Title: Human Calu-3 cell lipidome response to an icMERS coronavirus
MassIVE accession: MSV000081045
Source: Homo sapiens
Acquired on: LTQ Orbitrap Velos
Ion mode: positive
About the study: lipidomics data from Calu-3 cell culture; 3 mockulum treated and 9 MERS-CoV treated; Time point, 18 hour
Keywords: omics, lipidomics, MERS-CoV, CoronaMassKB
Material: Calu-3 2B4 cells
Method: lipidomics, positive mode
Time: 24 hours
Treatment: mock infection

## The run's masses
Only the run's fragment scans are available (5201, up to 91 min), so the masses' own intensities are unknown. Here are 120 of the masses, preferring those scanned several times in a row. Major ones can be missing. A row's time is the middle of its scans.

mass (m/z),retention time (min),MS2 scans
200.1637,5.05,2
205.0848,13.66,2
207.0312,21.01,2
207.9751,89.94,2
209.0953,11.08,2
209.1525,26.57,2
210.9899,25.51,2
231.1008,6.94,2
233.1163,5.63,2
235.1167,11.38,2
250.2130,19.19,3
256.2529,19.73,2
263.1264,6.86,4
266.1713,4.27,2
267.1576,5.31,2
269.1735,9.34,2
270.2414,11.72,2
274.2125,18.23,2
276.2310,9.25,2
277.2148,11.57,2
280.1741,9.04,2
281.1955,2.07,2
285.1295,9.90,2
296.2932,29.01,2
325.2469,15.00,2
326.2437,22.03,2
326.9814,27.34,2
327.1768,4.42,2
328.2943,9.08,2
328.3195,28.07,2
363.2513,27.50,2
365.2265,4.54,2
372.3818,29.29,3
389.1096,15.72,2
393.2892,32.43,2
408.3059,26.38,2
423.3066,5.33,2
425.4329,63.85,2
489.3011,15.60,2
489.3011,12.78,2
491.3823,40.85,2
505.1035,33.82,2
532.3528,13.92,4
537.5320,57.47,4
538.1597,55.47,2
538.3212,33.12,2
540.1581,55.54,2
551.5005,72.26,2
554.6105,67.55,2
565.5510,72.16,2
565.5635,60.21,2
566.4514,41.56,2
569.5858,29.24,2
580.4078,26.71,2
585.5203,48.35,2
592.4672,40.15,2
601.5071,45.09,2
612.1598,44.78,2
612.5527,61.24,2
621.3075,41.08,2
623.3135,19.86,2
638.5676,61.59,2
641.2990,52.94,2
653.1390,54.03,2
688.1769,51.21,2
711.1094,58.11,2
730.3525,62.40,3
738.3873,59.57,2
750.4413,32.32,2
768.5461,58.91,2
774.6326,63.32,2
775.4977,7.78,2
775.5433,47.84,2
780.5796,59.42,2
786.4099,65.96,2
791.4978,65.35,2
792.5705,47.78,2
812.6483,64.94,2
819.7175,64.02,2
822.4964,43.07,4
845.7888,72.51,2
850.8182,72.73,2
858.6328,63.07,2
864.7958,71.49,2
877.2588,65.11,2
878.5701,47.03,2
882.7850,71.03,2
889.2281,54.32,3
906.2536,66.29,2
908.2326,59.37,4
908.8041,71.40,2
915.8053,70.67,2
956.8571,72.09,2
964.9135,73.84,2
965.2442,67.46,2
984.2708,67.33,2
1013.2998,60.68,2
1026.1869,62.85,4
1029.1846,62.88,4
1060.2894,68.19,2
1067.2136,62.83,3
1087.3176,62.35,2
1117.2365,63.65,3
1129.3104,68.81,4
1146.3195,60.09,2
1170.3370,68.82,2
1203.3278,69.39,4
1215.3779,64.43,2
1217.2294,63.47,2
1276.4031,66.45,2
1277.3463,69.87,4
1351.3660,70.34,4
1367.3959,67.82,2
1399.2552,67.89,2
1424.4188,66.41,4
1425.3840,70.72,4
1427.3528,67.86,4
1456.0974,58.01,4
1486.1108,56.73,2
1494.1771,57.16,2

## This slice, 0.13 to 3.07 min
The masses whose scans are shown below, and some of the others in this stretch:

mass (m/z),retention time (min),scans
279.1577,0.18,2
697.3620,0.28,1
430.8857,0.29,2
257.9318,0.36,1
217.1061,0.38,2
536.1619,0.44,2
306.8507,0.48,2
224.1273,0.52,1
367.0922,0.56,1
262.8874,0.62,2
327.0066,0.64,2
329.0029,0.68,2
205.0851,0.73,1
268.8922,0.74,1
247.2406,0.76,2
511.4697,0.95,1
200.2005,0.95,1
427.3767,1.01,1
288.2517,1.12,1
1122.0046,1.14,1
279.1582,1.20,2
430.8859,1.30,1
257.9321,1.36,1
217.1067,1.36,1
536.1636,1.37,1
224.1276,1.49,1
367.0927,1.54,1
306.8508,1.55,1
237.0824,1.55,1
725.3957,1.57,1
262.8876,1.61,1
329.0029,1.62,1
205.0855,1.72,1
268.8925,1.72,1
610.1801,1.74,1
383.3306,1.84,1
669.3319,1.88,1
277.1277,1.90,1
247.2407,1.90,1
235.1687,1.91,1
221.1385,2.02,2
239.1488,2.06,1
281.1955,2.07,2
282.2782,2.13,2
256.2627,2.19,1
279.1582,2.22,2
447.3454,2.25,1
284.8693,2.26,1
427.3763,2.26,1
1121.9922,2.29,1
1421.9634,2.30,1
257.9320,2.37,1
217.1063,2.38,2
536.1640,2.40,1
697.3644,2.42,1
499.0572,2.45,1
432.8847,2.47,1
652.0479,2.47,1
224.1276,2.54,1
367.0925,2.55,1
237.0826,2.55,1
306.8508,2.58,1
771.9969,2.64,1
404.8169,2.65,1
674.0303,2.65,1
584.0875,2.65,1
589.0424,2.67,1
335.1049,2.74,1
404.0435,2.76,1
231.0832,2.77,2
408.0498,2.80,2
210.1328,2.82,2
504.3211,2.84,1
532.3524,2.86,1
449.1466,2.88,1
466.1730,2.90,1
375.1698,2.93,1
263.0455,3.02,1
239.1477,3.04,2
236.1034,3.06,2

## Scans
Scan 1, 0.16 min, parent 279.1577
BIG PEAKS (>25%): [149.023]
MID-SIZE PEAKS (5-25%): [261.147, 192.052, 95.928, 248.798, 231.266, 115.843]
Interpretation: Ion C16H23O4+, likely [M+H]+ of C16H22O4; structure open. Estimated probability 0.85. Likely class: Benzene and substituted derivatives.
Annotated peaks:
  149.023 C8H5O3+ loss of C8H18O
  261.147 C16H21O3+ loss of H2O
Possible structures for C16H22O4 [M+H]+ (probability):
  Diisobutyl phthalate, CC(C)COC(=O)c1ccccc1C(=O)OCC(C)C 0.13
  Dibutyl phthalate, CCCCOC(=O)c1ccccc1C(=O)OCCCC 0.04
  Octyl hydrogen phthalate, CCCCCCCCOC(=O)c1ccccc1C(=O)O 0.04
  other 0.79

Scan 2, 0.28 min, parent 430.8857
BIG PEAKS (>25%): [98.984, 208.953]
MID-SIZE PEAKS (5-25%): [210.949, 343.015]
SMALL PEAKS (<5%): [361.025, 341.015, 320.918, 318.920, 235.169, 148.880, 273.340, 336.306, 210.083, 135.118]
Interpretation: Likely inorganic or metal-containing ion. Estimated probability 0.80.

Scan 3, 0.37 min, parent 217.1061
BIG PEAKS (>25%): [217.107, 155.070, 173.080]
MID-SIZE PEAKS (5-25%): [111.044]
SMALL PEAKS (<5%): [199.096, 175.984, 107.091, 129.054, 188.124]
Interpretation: Best ion formula, uncertain: C10H17O5+. This spectrum alone may not be enough to confirm it. Estimated probability 0.70.
Annotated peaks:
  111.044 C6H7O2+ loss of C4H10O3
  129.054 C6H9O3+ loss of C4H8O2
  155.070 C8H11O3+ loss of C2H6O2
  173.080 C8H13O4+ loss of C2H4O
  199.096 C10H15O4+ loss of H2O
  217.107 precursor
Possible structures (probability):
  bis(2-hydroxyethyl) hexanedioate, O=C(CCCCC(=O)OCCO)OCCO as [M+H-H2O]+ 0.09
  Lactone G (AA-DEG), O=C1CCCCC(=O)OCCOCCO1 as [M+H]+ 0.09
  6-[2-(2-hydroxyethoxy)ethoxy]-6-oxohexanoic acid, O=C(O)CCCCC(=O)OCCOCCO as [M+H-H2O]+ 0.06
  other 0.76

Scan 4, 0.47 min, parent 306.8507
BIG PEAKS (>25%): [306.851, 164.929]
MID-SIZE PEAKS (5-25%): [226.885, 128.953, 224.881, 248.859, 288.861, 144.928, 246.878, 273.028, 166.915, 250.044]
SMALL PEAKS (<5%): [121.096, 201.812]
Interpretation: Likely inorganic or metal-containing ion. Estimated probability 0.80.

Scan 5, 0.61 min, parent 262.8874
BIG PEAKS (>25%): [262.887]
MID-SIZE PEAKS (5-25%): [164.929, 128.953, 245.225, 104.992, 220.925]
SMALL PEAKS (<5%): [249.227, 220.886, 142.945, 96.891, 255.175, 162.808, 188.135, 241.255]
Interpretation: Likely inorganic or metal-containing ion. A better scan would help confirm this. Estimated probability 0.78.

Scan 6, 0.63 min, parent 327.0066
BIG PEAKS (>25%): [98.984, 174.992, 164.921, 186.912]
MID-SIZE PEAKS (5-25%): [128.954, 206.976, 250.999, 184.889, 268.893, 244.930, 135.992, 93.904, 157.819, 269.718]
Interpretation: Best ion formula, uncertain: C9H19Cl3O4P+. Estimated probability 0.57.
Annotated peaks:
  244.930 C3H9Cl3O4P+ loss of C6H10
  250.999 C6H14Cl2O4P+ loss of C3H5Cl
Possible structures for C9H18Cl3O4P [M+H]+ (probability):
  Tris(1-chloro-2-propyl)phosphate, CC(CCl)OP(=O)(OC(C)CCl)OC(C)CCl 0.20
  other 0.80

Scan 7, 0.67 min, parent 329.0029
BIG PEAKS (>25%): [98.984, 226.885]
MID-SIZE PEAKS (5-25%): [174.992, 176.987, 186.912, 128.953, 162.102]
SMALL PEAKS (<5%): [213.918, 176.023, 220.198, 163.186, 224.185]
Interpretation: Likely inorganic or metal-containing ion. Estimated probability 0.80.

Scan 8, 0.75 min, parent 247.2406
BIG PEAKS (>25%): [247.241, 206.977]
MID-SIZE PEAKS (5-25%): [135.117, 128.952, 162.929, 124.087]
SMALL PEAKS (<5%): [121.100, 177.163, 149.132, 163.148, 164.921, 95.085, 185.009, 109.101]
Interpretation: Ion formula C18H31+; adduct and structure open. This ion alone may not settle the call.

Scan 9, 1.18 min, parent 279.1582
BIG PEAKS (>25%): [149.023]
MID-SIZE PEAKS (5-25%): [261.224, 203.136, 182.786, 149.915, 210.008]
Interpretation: Ion C16H23O4+, likely [M+H]+ of C16H22O4; structure open. Estimated probability 0.70. Likely class: Benzene and substituted derivatives.
Annotated peaks:
  149.023 C8H5O3+ loss of C8H18O
Possible structures for C16H22O4 [M+H]+ (probability):
  Octyl hydrogen phthalate, CCCCCCCCOC(=O)c1ccccc1C(=O)O 0.15
  Dibutyl phthalate, CCCCOC(=O)c1ccccc1C(=O)OCCCC 0.03
  MEHP, CCCCC(CC)COC(=O)c1ccccc1C(=O)O 0.03
  other 0.79

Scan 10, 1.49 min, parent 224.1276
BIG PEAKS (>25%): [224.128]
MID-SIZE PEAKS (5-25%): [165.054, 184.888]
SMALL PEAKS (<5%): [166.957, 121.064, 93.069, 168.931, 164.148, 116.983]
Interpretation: Best ion formula, uncertain: C12H18NO3+. This spectrum alone may not be enough to confirm it. Estimated probability 0.72.
Annotated peaks:
  93.069 C7H9+ loss of C5H9NO3
  121.064 C8H9O+ loss of C4H9NO2
  165.054 C9H9O3+ loss of C3H9N
  224.128 precursor

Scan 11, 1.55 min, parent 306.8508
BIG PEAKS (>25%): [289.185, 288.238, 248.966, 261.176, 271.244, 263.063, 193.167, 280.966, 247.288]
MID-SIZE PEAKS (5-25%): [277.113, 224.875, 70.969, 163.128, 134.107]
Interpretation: Likely inorganic or metal-containing ion. A better scan would help confirm this. Estimated probability 0.78.

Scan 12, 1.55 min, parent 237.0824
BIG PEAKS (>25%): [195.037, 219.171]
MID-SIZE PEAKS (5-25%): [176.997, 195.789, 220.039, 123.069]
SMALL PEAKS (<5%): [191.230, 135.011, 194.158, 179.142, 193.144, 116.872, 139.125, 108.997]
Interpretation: Likely inorganic or metal-containing ion. A better scan would help confirm this. Estimated probability 0.91.

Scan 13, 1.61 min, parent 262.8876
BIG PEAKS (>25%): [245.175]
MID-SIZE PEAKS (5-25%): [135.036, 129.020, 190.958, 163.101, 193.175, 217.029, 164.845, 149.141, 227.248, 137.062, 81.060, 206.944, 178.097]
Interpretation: Likely inorganic or metal-containing ion. A better scan would help confirm this. Estimated probability 0.77.

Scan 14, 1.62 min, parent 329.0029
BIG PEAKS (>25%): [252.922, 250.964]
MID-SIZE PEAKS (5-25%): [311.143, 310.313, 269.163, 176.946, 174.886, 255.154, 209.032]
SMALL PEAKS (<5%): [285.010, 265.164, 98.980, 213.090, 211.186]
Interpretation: Likely inorganic or metal-containing ion. A better scan would help confirm this. Estimated probability 0.67.

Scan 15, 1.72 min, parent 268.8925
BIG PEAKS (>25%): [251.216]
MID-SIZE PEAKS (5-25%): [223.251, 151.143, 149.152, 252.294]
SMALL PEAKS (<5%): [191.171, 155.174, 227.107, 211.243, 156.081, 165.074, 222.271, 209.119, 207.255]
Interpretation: Likely inorganic or metal-containing ion. A better scan would help confirm this. Estimated probability 0.78.

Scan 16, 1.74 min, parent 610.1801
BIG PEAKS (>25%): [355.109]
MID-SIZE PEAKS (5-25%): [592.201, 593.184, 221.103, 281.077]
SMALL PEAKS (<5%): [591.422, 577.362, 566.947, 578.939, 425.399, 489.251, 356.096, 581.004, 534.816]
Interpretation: Likely siloxane background ion. A better scan would help confirm this. Estimated probability 0.93.

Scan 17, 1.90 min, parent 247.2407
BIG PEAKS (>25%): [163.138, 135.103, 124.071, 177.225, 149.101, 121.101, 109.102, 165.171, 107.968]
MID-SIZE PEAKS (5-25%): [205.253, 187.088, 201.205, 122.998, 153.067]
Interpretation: Best ion formula, uncertain: C18H31+. This ion alone may not settle the call. Some main peaks are unassigned, so the spectrum may be mixed.

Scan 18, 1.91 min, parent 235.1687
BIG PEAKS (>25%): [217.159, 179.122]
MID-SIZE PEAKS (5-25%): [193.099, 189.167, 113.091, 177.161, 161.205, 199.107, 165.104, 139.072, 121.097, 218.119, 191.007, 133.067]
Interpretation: Tentative formulas, best first: C15H23O2+, score 0.47. Losses from the precursor: H2O to 217.159.

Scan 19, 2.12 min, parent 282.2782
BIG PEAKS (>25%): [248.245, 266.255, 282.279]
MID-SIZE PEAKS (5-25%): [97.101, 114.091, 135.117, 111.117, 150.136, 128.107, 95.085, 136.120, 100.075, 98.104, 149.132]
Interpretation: Ion formula C18H36NO+; adduct and structure open. Some main peaks are unassigned, so the spectrum may be mixed.

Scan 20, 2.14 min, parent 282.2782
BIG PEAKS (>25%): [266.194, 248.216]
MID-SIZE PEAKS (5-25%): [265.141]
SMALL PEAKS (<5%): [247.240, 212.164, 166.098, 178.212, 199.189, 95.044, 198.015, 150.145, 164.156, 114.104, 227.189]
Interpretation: Best ion formula, uncertain: C18H36NO+. A better scan would help confirm this. Some main peaks are unassigned, so the spectrum may be mixed.

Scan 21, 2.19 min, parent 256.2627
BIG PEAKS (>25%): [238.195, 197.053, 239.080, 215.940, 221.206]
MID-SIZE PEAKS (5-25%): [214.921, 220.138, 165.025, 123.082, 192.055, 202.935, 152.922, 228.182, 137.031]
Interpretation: Best ion formula, uncertain: C16H34NO+. A better scan would help confirm this. Some main peaks are unassigned, so the spectrum may be mixed.

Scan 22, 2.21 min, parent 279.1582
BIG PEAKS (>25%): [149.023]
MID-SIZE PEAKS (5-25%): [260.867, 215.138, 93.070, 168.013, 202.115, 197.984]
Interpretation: Ion C16H23O4+, likely [M+H]+ of C16H22O4; structure open. Estimated probability 0.70.
Annotated peaks:
  93.070 C7H9+ loss of C9H14O4
  149.023 C8H5O3+ loss of C8H18O
Possible structures for C16H22O4 [M+H]+ (probability):
  Diisobutyl phthalate, CC(C)COC(=O)c1ccccc1C(=O)OCC(C)C 0.15
  Octyl hydrogen phthalate, CCCCCCCCOC(=O)c1ccccc1C(=O)O 0.04
  Dibutyl phthalate, CCCCOC(=O)c1ccccc1C(=O)OCCCC 0.04
  other 0.77

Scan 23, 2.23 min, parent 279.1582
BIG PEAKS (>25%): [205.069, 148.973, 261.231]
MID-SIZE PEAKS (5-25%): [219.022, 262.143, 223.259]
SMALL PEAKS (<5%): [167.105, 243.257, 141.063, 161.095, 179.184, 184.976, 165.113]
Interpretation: Best ion formula, uncertain: C16H23O4+. A better scan would help confirm this. Some main peaks are unassigned, so the spectrum may be mixed.

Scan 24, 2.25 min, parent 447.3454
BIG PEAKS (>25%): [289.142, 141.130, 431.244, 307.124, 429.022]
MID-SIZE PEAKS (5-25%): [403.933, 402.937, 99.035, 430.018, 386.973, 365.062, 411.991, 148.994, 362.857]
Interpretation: Best ion formula, uncertain: C28H47O4+. A better scan would help confirm this. Some main peaks are unassigned, so the spectrum may be mixed.

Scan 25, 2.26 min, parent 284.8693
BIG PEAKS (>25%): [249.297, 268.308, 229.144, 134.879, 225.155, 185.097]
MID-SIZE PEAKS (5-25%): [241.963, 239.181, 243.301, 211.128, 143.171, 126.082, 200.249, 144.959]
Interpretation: Likely inorganic or metal-containing ion. A better scan would help confirm this. Estimated probability 0.78.

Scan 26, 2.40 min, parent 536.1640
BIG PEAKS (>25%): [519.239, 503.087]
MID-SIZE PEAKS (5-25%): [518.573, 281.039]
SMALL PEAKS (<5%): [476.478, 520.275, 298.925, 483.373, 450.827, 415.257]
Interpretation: Likely siloxane background ion. A better scan would help confirm this. Estimated probability 0.93.

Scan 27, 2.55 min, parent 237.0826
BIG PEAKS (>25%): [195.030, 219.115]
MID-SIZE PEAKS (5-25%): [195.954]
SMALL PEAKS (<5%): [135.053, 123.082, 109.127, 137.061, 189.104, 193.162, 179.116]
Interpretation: Likely inorganic or metal-containing ion. A better scan would help confirm this. Estimated probability 0.91.

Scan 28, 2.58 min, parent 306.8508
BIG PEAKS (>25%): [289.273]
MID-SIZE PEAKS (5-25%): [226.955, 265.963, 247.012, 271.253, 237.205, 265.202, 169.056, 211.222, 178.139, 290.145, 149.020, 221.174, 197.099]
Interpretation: Likely inorganic or metal-containing ion. A better scan would help confirm this. Estimated probability 0.62.

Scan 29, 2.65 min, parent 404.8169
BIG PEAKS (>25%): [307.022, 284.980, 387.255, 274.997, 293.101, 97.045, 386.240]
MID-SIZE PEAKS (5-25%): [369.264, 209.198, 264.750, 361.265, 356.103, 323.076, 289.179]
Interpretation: Likely inorganic or metal-containing ion. A better scan would help confirm this. Estimated probability 0.78.

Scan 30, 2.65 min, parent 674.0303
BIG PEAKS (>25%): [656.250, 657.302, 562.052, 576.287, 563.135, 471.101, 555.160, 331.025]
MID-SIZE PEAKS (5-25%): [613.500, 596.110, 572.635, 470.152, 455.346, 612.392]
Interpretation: Likely inorganic or metal-containing ion. A better scan would help confirm this. Estimated probability 0.76.

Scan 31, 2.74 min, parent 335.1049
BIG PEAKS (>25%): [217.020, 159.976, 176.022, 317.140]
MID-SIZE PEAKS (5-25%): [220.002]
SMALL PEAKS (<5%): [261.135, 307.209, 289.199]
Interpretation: Best ion formula, uncertain: C16H19N2O4S+. A better scan would help confirm this.

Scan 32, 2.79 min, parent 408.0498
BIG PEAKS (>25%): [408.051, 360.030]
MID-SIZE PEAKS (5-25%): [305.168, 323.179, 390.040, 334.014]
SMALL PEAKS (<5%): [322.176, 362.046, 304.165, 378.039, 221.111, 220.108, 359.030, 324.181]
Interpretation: Losses from the precursor: H2O to 390.040, CH2O2 to 362.046.

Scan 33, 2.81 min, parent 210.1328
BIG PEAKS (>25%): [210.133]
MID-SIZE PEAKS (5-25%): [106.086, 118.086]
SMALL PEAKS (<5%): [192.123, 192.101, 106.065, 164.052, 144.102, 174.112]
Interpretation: Tentatively bis-tris, OCCN(CCO)C(CO)(CO)CO or a related isomer (C8H19NO5, [M+H]+). Estimated probability 0.63. Likely class: Organonitrogen compounds.
Annotated peaks:
  106.065 C7H8N+
  106.086 C4H12NO2+ loss of C4H8O3
  118.086 C5H12NO2+ loss of C3H8O3
  144.102 C7H14NO2+
  174.112 C8H16NO3+ loss of 2 H2O
  192.123 C8H18NO4+ loss of H2O
  210.133 precursor
Possible structures for C8H19NO5 [M+H]+ (probability):
  bis-tris, OCCN(CCO)C(CO)(CO)CO 0.32
  other 0.68

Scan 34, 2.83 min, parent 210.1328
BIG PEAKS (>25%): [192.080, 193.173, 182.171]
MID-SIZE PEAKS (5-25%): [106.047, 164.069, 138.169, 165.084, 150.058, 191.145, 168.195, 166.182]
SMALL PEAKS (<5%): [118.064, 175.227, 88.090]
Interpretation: Ion formula C8H20NO5+; adduct and structure open. A better scan would help confirm this. Some main peaks are unassigned, so the spectrum may be mixed.

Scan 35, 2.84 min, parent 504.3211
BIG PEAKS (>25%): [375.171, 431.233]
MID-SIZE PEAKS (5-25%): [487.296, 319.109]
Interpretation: Best ion formula, uncertain: C29H47NO4P+. Estimated probability 0.59.
Annotated peaks:
  319.109 C17H20O4P+ loss of C12H27N
  375.171 C21H28O4P+ loss of C8H19N
  431.233 C25H36O4P+ loss of C4H11N
  487.296 C29H44O4P+ loss of NH3
Possible structures for C29H43O4P [M+NH4]+ (probability):
  CC(C)(C)c1cc2c(c(C(C)(C)C)c1)OP(=O)(O)Oc1c(cc(C(C)(C)C)cc1C(C)(C)C)C2 0.47
  other 0.53

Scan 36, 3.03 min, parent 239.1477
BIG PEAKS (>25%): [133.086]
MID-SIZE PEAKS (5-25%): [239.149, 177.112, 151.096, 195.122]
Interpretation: Tentatively pentaethylene glycol, OCCOCCOCCOCCOCCO (C10H22O6, [M+H]+). Estimated probability 0.68. Likely class: Organooxygen compounds.
Annotated peaks:
  133.086 C6H13O3+ loss of C4H10O3
  151.096 C6H15O4+ loss of C4H8O2
  177.112 C8H17O4+ loss of C2H6O2
  195.122 C8H19O5+ loss of C2H4O
  239.149 precursor
Possible structures for C10H22O6 [M+H]+ (probability):
  pentaethylene glycol, OCCOCCOCCOCCOCCO 0.68
  other 0.32

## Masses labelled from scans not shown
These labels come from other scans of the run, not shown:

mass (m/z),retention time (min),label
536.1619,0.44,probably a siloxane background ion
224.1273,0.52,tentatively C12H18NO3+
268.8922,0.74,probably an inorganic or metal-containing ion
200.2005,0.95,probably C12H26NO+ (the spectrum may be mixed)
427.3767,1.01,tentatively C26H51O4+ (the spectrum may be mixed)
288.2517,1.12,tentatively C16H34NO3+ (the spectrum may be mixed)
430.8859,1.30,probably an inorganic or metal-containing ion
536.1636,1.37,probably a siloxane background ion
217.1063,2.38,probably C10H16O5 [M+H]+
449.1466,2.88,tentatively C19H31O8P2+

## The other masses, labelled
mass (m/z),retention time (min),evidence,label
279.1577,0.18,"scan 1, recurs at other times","probably C16H22O4 [M+H]+ (perhaps background, or a peak's tail)"
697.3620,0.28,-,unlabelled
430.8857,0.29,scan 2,probably an inorganic or metal-containing ion
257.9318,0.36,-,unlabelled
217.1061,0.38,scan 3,tentatively C10H17O5+
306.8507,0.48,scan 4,probably an inorganic or metal-containing ion
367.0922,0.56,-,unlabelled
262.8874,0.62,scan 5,probably an inorganic or metal-containing ion
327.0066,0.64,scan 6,tentatively C9H19Cl3O4P+
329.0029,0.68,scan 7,probably an inorganic or metal-containing ion
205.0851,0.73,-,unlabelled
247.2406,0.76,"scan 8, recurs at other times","probably C18H31+ (perhaps background, or a peak's tail)"
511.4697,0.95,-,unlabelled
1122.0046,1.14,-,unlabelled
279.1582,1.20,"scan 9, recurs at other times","probably C16H22O4 [M+H]+ (perhaps background, or a peak's tail)"
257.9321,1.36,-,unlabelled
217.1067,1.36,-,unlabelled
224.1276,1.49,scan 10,tentatively C12H18NO3+
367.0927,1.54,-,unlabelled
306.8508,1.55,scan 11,probably an inorganic or metal-containing ion
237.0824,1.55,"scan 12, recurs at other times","probably an inorganic or metal-containing ion (perhaps background, or a peak's tail)"
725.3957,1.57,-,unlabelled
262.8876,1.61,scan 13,probably an inorganic or metal-containing ion
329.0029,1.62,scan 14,probably an inorganic or metal-containing ion
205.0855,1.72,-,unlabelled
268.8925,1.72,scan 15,probably an inorganic or metal-containing ion
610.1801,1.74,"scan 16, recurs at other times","probably a siloxane background ion (perhaps background, or a peak's tail)"
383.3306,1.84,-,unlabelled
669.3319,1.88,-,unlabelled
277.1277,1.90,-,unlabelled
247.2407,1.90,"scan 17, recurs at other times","tentatively C18H31+ (the spectrum may be mixed) (perhaps background, or a peak's tail)"
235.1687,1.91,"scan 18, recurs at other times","unlabelled (perhaps background, or a peak's tail)"
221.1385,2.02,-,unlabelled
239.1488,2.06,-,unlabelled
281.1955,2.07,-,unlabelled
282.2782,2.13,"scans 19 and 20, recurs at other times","probably C18H36NO+ (the spectrum may be mixed) (perhaps background, or a peak's tail)"
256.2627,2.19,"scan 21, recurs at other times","tentatively C16H34NO+ (the spectrum may be mixed) (perhaps background, or a peak's tail)"
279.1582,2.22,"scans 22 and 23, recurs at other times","probably C16H22O4 [M+H]+ (perhaps background, or a peak's tail)"
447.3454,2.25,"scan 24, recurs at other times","tentatively C28H47O4+ (the spectrum may be mixed) (perhaps background, or a peak's tail)"
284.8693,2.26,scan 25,probably an inorganic or metal-containing ion
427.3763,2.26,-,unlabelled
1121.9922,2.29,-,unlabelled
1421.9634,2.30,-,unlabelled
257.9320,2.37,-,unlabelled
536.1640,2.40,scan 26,probably a siloxane background ion
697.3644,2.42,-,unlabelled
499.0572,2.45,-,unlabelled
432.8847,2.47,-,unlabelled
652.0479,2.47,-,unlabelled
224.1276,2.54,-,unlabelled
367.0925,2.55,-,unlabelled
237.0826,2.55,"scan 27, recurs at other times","probably an inorganic or metal-containing ion (perhaps background, or a peak's tail)"
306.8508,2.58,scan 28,probably an inorganic or metal-containing ion
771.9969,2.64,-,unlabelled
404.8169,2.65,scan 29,probably an inorganic or metal-containing ion
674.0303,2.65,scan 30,probably an inorganic or metal-containing ion
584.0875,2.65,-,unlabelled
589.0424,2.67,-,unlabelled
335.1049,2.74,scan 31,tentatively C16H19N2O4S+
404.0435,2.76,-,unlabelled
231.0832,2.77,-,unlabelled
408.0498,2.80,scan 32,unlabelled
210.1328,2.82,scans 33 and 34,"tentatively bis-tris or an isomer, C8H19NO5 [M+H]+, usually a lab contaminant"
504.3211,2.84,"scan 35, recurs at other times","tentatively C29H47NO4P+ (perhaps background, or a peak's tail)"
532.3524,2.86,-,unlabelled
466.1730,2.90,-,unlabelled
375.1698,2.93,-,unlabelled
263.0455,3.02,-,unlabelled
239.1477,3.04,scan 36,"tentatively pentaethylene glycol, C10H22O6 [M+H]+, usually a lab contaminant"
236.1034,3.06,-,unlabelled